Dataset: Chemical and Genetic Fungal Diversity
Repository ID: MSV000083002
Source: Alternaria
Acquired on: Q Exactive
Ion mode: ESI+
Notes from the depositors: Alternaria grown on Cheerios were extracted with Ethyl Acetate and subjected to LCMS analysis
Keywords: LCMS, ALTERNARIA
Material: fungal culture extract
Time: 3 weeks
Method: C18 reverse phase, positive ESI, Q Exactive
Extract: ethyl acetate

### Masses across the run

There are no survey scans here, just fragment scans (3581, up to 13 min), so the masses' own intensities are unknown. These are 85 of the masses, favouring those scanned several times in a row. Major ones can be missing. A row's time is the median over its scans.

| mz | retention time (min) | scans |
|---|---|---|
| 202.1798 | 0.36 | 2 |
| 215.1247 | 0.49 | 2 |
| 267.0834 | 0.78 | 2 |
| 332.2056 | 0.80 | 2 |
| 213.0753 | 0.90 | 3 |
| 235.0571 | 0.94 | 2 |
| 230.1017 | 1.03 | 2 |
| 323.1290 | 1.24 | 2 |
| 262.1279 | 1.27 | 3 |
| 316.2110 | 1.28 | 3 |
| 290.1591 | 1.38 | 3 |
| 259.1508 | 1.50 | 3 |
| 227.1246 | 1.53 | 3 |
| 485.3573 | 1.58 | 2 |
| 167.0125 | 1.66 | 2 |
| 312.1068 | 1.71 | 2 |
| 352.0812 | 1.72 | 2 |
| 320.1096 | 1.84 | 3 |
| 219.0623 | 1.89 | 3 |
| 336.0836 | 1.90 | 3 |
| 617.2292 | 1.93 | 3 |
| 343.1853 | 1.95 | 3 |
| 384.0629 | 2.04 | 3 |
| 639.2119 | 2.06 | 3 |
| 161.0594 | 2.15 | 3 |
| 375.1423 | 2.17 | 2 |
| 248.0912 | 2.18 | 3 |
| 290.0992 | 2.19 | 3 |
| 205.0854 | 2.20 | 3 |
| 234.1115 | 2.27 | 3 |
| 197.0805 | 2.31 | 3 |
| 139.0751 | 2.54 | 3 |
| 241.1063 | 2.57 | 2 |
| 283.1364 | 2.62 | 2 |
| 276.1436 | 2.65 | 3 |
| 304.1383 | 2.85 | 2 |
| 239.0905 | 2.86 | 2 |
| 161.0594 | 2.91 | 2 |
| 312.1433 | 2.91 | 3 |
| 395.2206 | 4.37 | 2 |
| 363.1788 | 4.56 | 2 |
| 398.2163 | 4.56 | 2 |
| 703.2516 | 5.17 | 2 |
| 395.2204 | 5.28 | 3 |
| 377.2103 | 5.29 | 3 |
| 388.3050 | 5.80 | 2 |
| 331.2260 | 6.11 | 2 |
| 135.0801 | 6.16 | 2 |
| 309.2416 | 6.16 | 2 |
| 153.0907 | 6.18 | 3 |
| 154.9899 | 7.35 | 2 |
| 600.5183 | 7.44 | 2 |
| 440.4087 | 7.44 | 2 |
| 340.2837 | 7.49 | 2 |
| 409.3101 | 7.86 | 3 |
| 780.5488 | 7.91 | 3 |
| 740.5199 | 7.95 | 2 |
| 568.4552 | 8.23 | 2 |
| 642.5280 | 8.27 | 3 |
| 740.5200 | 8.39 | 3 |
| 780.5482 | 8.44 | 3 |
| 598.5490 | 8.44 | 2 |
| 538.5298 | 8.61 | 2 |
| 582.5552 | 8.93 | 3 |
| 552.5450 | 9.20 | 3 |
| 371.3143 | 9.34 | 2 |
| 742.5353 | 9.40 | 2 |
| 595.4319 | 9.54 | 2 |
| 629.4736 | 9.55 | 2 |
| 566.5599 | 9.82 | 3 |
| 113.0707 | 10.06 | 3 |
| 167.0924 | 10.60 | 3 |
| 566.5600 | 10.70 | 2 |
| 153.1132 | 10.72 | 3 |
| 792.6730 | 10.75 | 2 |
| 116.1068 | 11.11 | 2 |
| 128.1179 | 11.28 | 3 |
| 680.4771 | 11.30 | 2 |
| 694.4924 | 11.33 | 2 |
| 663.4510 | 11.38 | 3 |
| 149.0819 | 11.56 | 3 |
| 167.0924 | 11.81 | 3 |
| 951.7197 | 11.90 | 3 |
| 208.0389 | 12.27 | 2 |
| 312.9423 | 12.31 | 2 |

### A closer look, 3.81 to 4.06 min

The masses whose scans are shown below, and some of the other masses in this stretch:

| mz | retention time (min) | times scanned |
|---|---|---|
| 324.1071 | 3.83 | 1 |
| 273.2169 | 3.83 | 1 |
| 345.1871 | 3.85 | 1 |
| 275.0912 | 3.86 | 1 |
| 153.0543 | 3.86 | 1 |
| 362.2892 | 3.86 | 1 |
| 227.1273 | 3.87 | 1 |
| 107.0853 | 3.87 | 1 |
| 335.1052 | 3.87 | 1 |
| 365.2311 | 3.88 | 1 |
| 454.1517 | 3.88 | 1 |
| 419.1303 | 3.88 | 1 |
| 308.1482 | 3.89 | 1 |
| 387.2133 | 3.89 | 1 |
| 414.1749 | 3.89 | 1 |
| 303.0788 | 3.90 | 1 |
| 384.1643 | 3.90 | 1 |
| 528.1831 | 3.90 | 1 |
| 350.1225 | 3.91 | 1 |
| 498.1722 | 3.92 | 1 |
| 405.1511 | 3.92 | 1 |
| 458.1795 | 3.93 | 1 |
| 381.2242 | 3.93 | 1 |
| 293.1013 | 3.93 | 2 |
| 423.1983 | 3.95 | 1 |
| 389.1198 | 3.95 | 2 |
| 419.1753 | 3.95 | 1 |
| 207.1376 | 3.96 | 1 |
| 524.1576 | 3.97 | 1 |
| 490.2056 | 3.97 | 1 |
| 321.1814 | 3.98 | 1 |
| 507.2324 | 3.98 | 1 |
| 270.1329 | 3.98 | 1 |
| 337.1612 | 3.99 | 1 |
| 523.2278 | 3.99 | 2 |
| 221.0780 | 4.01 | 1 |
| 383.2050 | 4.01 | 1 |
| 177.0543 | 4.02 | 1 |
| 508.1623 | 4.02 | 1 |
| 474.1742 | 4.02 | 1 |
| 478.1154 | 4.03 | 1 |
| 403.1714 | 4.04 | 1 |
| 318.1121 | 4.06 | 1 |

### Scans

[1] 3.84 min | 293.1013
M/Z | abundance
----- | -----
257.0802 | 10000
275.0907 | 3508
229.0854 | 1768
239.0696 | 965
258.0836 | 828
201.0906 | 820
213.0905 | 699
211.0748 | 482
Putatively Altenuene (C15H16O6, [M+H]+): COc1cc(O)c2c(c1)C1=CC(O)C(O)CC1(C)OC2=O. (Organoheterocyclic compounds > Benzopyrans).
Peaks:
201.0906 C13H13O2+ loss of C2H4O4
211.0748 C14H11O2+
213.0905 C14H13O2+ loss of CH4O4
229.0854 C14H13O3+ loss of CH2O2 + H2O
239.0696 C15H11O3+ loss of 3 H2O
257.0802 C15H13O4+ loss of 2 H2O
275.0907 C15H15O5+ loss of H2O

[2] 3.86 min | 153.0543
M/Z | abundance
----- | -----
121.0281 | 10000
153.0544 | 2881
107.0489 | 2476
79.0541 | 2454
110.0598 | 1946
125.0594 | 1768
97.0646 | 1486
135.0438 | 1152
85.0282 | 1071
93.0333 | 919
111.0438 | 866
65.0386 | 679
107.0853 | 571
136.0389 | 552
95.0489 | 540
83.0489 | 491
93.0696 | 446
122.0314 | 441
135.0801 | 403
Composition C8H9O3+; not identified further. Estimated probability 1.00.
Peaks:
65.0386 C5H5+ loss of C3H4O3
79.0541 C6H7+ loss of C2H2O3
83.0489 C5H7O+ loss of C3H2O2
85.0282 C4H5O2+ loss of C4H4O
93.0333 C6H5O+ loss of C2H4O2
95.0489 C6H7O+ loss of C2H2O2
97.0646 C6H9O+ loss of C2O2
107.0489 C7H7O+ loss of CH2O2
111.0438 C6H7O2+ loss of C2H2O
121.0281 C7H5O2+ loss of CH4O
125.0594 C7H9O2+ loss of CO
135.0438 C8H7O2+ loss of H2O
153.0544 C8H9O3+ precursor

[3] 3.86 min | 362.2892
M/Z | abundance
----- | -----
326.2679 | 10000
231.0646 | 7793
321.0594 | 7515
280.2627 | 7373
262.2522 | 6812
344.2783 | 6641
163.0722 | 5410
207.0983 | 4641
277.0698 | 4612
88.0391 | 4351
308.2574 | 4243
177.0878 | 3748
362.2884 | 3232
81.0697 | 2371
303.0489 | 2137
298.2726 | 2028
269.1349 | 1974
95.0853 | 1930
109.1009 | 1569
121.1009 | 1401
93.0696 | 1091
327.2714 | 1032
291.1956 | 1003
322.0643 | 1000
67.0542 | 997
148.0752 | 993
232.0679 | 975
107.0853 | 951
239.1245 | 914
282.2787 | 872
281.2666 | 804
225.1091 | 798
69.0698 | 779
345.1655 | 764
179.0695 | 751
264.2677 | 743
Ion C19H40NO5+, likely [M+H]+ of C19H39NO5; structure open. Estimated probability 0.98.
Peaks:
67.0542 C5H7+
69.0698 C5H9+
81.0697 C6H9+
88.0391 C3H6NO2+
93.0696 C7H9+
95.0853 C7H11+
107.0853 C8H11+
109.1009 C8H13+
148.0752 C9H10NO+
262.2522 C18H32N+
264.2677 C18H34N+
280.2627 C18H34NO+
282.2787 C18H36NO+ loss of CH4O4
298.2726 C18H36NO2+ loss of CH2O2 + H2O
308.2574 C19H34NO2+ loss of 3 H2O
326.2679 C19H36NO3+ loss of 2 H2O
344.2783 C19H38NO4+ loss of H2O
362.2884 C19H40NO5+ precursor

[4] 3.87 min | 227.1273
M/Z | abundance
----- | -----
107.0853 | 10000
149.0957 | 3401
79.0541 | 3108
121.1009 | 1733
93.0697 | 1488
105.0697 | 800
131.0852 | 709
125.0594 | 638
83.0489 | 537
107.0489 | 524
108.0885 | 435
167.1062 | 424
Ion C12H19O4+, likely [M+H]+ of C12H18O4; structure open. Estimated probability 0.81.
Peaks:
79.0541 C6H7+
83.0489 C5H7O+
93.0697 C7H9+
105.0697 C8H9+
107.0489 C7H7O+
107.0853 C8H11+
125.0594 C7H9O2+
131.0852 C10H11+
149.0957 C10H13O+ loss of C2H6O3
167.1062 C10H15O2+ loss of C2H4O2

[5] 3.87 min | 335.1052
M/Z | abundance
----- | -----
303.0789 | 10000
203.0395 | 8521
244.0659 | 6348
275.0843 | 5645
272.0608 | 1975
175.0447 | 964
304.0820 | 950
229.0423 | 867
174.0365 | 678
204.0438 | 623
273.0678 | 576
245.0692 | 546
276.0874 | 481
Ion C16H19N2O4S+, likely [M+H]+ of C16H18N2O4S; structure open. Estimated probability 0.88.
Peaks:
174.0365 C10H8NS+
203.0395 C11H9NOS+•
229.0423 C12H9N2OS+
244.0659 C13H12N2OS+•
272.0608 C14H12N2O2S+•
273.0678 C14H13N2O2S+ loss of C2H6O2
275.0843 C14H15N2O2S+ loss of C2H4O2
303.0789 C15H15N2O3S+ loss of CH4O

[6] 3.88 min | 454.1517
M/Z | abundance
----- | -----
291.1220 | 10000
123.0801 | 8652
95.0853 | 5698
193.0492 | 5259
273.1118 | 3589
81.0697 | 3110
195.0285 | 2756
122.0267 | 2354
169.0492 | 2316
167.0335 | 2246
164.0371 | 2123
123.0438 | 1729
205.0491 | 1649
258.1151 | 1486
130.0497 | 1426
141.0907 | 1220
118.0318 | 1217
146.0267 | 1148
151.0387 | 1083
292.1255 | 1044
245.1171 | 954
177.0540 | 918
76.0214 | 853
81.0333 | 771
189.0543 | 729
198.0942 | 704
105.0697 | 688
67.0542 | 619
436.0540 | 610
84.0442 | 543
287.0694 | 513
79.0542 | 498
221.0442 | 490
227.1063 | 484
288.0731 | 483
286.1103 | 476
Ion C21H28NO8S+, likely [M+H]+ of C21H27NO8S; structure open. Estimated probability 0.96. Class: Carboxylic acids and derivatives.
Peaks:
67.0542 C5H7+
76.0214 C2H6NS+
79.0542 C6H7+
81.0333 C5H5O+
81.0697 C6H9+
84.0442 C4H6NO+
95.0853 C7H11+
105.0697 C8H9+
118.0318 C4H8NOS+
122.0267 C3H8NO2S+
123.0438 C7H7O2+
123.0801 C8H11O+
130.0497 C5H8NO3+
141.0907 C8H13O2+
146.0267 C5H8NO2S+
151.0387 C8H7O3+
164.0371 C5H10NO3S+
167.0335 C8H7O4+
169.0492 C8H9O4+
177.0540 C10H9O3+
189.0543 C11H9O3+
193.0492 C10H9O4+
195.0285 C9H7O5+
198.0942 C10H16NOS+
205.0491 C11H9O4+
221.0442 C11H9O5+
227.1063 C15H15O2+
245.1171 C15H17O3+
258.1151 C12H20NO3S+
273.1118 C16H17O4+
286.1103 C13H20NO4S+
287.0694 C19H11O3+
291.1220 C16H19O5+
Ranked candidates for C21H27NO8S [M+H]+:
CC(=O)NC(CSC1CCCC(C)OC(=O)Cc2cc(O)cc(O)c2C(=O)C1)C(=O)O (in silico): 20%
not listed: 80%

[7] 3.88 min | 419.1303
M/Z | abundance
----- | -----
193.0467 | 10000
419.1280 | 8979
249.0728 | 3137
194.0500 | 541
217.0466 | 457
Ion C19H24NaO9+, likely [M+Na]+ of C19H24O9; structure open. Estimated probability 0.98.
Peaks:
193.0467 C8H10NaO4+
217.0466 C10H10NaO4+
249.0728 C11H14NaO5+
419.1280 C19H24NaO9+ precursor

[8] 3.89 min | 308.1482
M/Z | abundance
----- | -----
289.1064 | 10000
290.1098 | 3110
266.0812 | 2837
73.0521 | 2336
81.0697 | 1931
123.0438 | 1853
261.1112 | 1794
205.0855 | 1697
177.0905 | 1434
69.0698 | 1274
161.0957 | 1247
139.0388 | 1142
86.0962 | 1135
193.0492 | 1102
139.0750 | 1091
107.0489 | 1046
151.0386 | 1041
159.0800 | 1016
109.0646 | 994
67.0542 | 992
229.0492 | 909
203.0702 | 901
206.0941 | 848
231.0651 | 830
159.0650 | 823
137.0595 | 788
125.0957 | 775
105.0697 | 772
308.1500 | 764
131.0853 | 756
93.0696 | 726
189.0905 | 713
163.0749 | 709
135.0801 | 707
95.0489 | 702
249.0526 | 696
Best ion formula, uncertain: C16H22NO5+. This scan alone may not settle the call. Estimated probability 0.88.
Peaks:
67.0542 C5H7+
69.0698 C5H9+
81.0697 C6H9+
86.0962 C5H12N+
93.0696 C7H9+
95.0489 C6H7O+
105.0697 C8H9+
107.0489 C7H7O+
109.0646 C7H9O+
123.0438 C7H7O2+
125.0957 C8H13O+
131.0853 C10H11+
135.0801 C9H11O+
137.0595 C8H9O2+
139.0388 C7H7O3+
139.0750 C8H11O2+
151.0386 C8H7O3+
159.0650 C7H11O4+
159.0800 C11H11O+
161.0957 C11H13O+
163.0749 C10H11O2+
177.0905 C11H13O2+
189.0905 C12H13O2+
193.0492 C10H9O4+
203.0702 C12H11O3+
205.0855 C12H13O3+
231.0651 C13H11O4+
261.1112 C15H17O4+ loss of CH5NO
308.1500 C16H22NO5+ precursor

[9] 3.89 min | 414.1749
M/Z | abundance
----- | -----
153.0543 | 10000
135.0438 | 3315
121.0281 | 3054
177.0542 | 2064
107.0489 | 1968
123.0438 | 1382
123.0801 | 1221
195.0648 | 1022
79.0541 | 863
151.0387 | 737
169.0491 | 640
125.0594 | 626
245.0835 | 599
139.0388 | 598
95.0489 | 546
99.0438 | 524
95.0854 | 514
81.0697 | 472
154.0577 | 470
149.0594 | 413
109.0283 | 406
Comes out with scan 7, and together they fit one molecule, C19H24O9, as [M+Na]+ there and [M+NH4]+ here. The ion is then C19H28NO9+.
Peaks:
79.0541 C6H7+
81.0697 C6H9+
95.0489 C6H7O+
95.0854 C7H11+
99.0438 C5H7O2+
107.0489 C7H7O+
109.0283 C6H5O2+
121.0281 C7H5O2+
123.0438 C7H7O2+
123.0801 C8H11O+
125.0594 C7H9O2+
135.0438 C8H7O2+
139.0388 C7H7O3+
149.0594 C9H9O2+
151.0387 C8H7O3+
153.0543 C8H9O3+
169.0491 C8H9O4+
177.0542 C10H9O3+
195.0648 C10H11O4+

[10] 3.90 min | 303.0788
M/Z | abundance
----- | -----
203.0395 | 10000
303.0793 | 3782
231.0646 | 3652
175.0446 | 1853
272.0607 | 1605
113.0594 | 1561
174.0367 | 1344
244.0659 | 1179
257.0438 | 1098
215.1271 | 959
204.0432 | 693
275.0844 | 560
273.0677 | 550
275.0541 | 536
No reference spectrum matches. No formula scored well. Neutral losses: C5H7NO3 to 174.0367. By mass alone: 113.0594 C6H9O2+.

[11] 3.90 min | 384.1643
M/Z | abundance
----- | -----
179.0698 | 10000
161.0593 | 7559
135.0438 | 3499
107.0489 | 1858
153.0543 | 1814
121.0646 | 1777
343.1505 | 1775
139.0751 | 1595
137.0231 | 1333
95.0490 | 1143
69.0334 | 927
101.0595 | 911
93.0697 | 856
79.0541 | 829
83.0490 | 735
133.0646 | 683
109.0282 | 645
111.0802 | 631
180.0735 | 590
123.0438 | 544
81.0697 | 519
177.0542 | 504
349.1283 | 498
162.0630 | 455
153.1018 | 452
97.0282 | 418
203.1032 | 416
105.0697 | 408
Ion C18H26NO8+, likely [M+NH4]+ of C18H22O8; structure open. Estimated probability 0.97.
Peaks:
69.0334 C4H5O+
79.0541 C6H7+
81.0697 C6H9+
83.0490 C5H7O+
93.0697 C7H9+
95.0490 C6H7O+
97.0282 C5H5O2+
101.0595 C5H9O2+
105.0697 C8H9+
107.0489 C7H7O+
109.0282 C6H5O2+
111.0802 C7H11O+
121.0646 C8H9O+
123.0438 C7H7O2+
133.0646 C9H9O+
135.0438 C8H7O2+
137.0231 C7H5O3+
139.0751 C8H11O2+
153.0543 C8H9O3+
161.0593 C10H9O2+
177.0542 C10H9O3+
179.0698 C10H11O3+
349.1283 C18H21O7+ loss of H2O + NH3

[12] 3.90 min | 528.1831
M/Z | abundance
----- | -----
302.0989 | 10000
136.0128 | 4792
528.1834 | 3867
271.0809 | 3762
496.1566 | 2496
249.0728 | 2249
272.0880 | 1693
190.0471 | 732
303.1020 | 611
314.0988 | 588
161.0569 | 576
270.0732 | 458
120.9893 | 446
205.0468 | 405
Best ion formula, uncertain: C25H31NNaO10+. Estimated probability 0.79.
Peaks:
120.9893 C4H2NaO3+
161.0569 C8H10NaO2+
190.0471 C8H9NNaO3+
205.0468 C9H10NaO4+
249.0728 C11H14NaO5+
270.0732 C13H13NNaO4+
271.0809 C12H15O7+
272.0880 C13H15NNaO4+
302.0989 C14H17NNaO5+
314.0988 C15H17NNaO5+
496.1566 C24H27NNaO9+ loss of CH4O
528.1834 C25H31NNaO10+ precursor

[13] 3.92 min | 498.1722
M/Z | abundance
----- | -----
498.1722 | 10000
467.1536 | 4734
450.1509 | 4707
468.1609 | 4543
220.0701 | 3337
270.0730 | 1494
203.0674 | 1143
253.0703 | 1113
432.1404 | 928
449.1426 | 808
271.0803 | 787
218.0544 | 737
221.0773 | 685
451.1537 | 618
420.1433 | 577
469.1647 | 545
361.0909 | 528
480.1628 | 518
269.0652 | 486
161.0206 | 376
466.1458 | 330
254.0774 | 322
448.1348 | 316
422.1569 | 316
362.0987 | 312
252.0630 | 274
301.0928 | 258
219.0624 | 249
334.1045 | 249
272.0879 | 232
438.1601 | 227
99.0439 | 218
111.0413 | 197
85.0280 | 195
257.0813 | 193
Best ion formula, uncertain: C24H29NNaO9+. Estimated probability 0.80.
Peaks:
85.0280 C4H5O2+
99.0439 C5H7O2+
111.0413 C4H8NaO2+
161.0206 C7H6NaO3+
203.0674 C10H12NaO3+
218.0544 C10H11NaO4+•
219.0624 C10H12NaO4+
220.0701 C10H13NaO4+•
221.0773 C10H14NaO4+
252.0630 C13H11NNaO3+
253.0703 C12H13O6+
254.0774 C13H13NNaO3+
269.0652 C12H13O7+
270.0730 C13H13NNaO4+
271.0803 C12H15O7+
272.0879 C13H15NNaO4+
334.1045 C18H17NNaO4+
361.0909 C18H17O8+
362.0987 C19H17NNaO5+
420.1433 C24H22NO6+
422.1569 C22H25NNaO6+ loss of C2H4O3
450.1509 C23H25NNaO7+ loss of CH4O2
466.1458 C23H25NNaO8+ loss of CH4O
467.1536 C23H26NNaO8+•
468.1609 C23H27NNaO8+ loss of CH2O
480.1628 C24H27NNaO8+ loss of H2O
498.1722 C24H29NNaO9+ precursor

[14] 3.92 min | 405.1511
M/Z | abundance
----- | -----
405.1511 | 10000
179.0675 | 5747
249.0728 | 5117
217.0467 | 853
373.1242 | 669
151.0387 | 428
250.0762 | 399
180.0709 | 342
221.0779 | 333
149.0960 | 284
Best ion formula, uncertain: C19H26NaO8+. Estimated probability 0.61.
Peaks:
149.0960 C10H13O+
151.0387 C8H7O3+
179.0675 C8H12NaO3+
217.0467 C10H10NaO4+
221.0779 C10H14NaO4+
249.0728 C11H14NaO5+
373.1242 C18H22NaO7+ loss of CH4O
405.1511 C19H26NaO8+ precursor

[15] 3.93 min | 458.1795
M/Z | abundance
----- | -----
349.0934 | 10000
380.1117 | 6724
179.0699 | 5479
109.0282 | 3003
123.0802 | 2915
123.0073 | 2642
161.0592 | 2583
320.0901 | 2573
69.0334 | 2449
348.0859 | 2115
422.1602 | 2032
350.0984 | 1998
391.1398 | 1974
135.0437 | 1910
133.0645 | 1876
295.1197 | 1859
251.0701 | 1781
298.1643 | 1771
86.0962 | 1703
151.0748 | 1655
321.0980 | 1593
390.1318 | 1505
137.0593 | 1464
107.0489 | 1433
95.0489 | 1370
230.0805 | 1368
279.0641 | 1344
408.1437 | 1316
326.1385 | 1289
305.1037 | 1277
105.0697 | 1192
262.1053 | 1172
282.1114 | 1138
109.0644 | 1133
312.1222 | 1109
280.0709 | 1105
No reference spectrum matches. No formula scored well. Neutral losses: C5H8O4 to 326.1385, C6H10O4 to 312.1222. By mass alone: 123.0802 C8H11O+, 109.0644 C7H9O+, 109.0282 C6H5O2+, 107.0489 C7H7O+, 105.0697 C8H9+, 95.0489 C6H7O+, 86.0962 C5H12N+, 69.0334 C4H5O+. Commonly read as 86.0962 (leucine or isoleucine immonium), though other structures fit.

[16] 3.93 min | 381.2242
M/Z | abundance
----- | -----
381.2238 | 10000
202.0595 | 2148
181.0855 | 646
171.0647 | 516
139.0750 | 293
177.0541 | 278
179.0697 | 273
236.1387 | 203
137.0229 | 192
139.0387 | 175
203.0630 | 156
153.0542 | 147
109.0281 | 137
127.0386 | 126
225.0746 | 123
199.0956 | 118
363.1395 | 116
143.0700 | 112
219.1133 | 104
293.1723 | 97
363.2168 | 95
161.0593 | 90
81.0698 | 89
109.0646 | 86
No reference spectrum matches. No formula scored well. By mass alone: 171.0647 C8H11O4+, 153.0542 C8H9O3+, 143.0700 C7H11O3+, 139.0750 C8H11O2+, 139.0387 C7H7O3+, 127.0386 C6H7O3+, 109.0281 C6H5O2+.

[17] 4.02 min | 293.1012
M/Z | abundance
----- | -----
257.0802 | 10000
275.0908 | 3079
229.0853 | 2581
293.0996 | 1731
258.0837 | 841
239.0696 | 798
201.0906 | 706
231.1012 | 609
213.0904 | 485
Neutral formula C15H16O6 ([M+H]+); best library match Altenuene, SMILES C12(C)CC(O)C(O)C=C1c1cc(OC)cc(O)c1C(=O)O2. Compound class: Organoheterocyclic compounds / Benzopyrans.
Peaks:
201.0906 C13H13O2+ loss of C2H4O4
213.0904 C14H13O2+ loss of CH4O4
229.0853 C14H13O3+ loss of CH2O2 + H2O
231.1012 C14H15O3+ loss of CH2O3
239.0696 C15H11O3+ loss of 3 H2O
257.0802 C15H13O4+ loss of 2 H2O
275.0908 C15H15O5+ loss of H2O
293.0996 C15H17O6+ precursor

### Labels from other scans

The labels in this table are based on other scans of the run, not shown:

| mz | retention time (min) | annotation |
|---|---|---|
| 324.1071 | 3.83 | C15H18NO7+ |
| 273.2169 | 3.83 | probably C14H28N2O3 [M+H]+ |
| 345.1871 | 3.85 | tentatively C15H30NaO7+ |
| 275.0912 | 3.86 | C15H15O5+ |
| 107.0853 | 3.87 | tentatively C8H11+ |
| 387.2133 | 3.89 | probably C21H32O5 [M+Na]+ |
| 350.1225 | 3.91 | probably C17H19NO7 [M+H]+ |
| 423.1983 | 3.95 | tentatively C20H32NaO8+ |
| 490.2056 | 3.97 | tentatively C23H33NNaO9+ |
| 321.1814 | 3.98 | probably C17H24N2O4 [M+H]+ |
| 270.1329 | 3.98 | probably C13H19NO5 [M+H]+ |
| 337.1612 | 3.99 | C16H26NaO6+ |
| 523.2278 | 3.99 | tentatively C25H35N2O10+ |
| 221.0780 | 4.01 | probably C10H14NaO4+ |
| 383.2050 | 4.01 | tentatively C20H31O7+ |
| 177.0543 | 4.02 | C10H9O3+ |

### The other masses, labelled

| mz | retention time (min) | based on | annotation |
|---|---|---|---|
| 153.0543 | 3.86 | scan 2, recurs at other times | C8H9O3+ (perhaps background, or a peak's tail) |
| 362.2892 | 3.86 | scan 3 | probably C19H39NO5 [M+H]+ |
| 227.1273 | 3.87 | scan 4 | probably C12H18O4 [M+H]+ |
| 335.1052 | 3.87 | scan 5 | probably C16H18N2O4S [M+H]+ |
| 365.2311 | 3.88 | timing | probably [M+H]+ of the molecule that gives 387.2133 (C21H32O5) |
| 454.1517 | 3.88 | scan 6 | probably C21H27NO8S [M+H]+ |
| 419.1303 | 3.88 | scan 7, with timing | probably [M+Na]+ of the molecule that gives 414.1749 (C19H24O9) |
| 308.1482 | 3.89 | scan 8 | tentatively C16H22NO5+ |
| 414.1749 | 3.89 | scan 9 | probably C19H24O9 [M+NH4]+ |
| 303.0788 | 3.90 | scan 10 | no label |
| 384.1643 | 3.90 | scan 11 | probably C18H22O8 [M+NH4]+ |
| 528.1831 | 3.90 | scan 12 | tentatively C25H31NNaO10+ |
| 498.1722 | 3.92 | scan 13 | tentatively C24H29NNaO9+ |
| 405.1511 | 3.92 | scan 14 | tentatively C19H26NaO8+ |
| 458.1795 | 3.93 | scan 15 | no label |
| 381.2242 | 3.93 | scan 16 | no label |
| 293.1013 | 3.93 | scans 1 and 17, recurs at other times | putatively Altenuene, C15H16O6 [M+H]+ (perhaps background, or a peak's tail) |
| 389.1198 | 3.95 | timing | probably [M+Na]+ of the molecule that gives 384.1643 (C18H22O8) |
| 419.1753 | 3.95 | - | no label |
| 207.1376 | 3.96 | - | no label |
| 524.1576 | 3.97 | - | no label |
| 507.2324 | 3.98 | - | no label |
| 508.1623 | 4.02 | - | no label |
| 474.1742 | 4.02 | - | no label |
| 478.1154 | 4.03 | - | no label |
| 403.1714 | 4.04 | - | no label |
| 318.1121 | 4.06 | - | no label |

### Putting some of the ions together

- At 3.89 min, 2 masses probably come from one molecule, C21H32O5: 387.2133 [M+Na]+ and 365.2311 [M+H]+.
- At 3.89 min, 2 masses probably come from one molecule, C19H24O9: 414.1749 [M+NH4]+ and 419.1303 [M+Na]+.
- At 3.90 min, 2 masses probably come from one molecule, C18H22O8: 384.1643 [M+NH4]+ and 389.1198 [M+Na]+.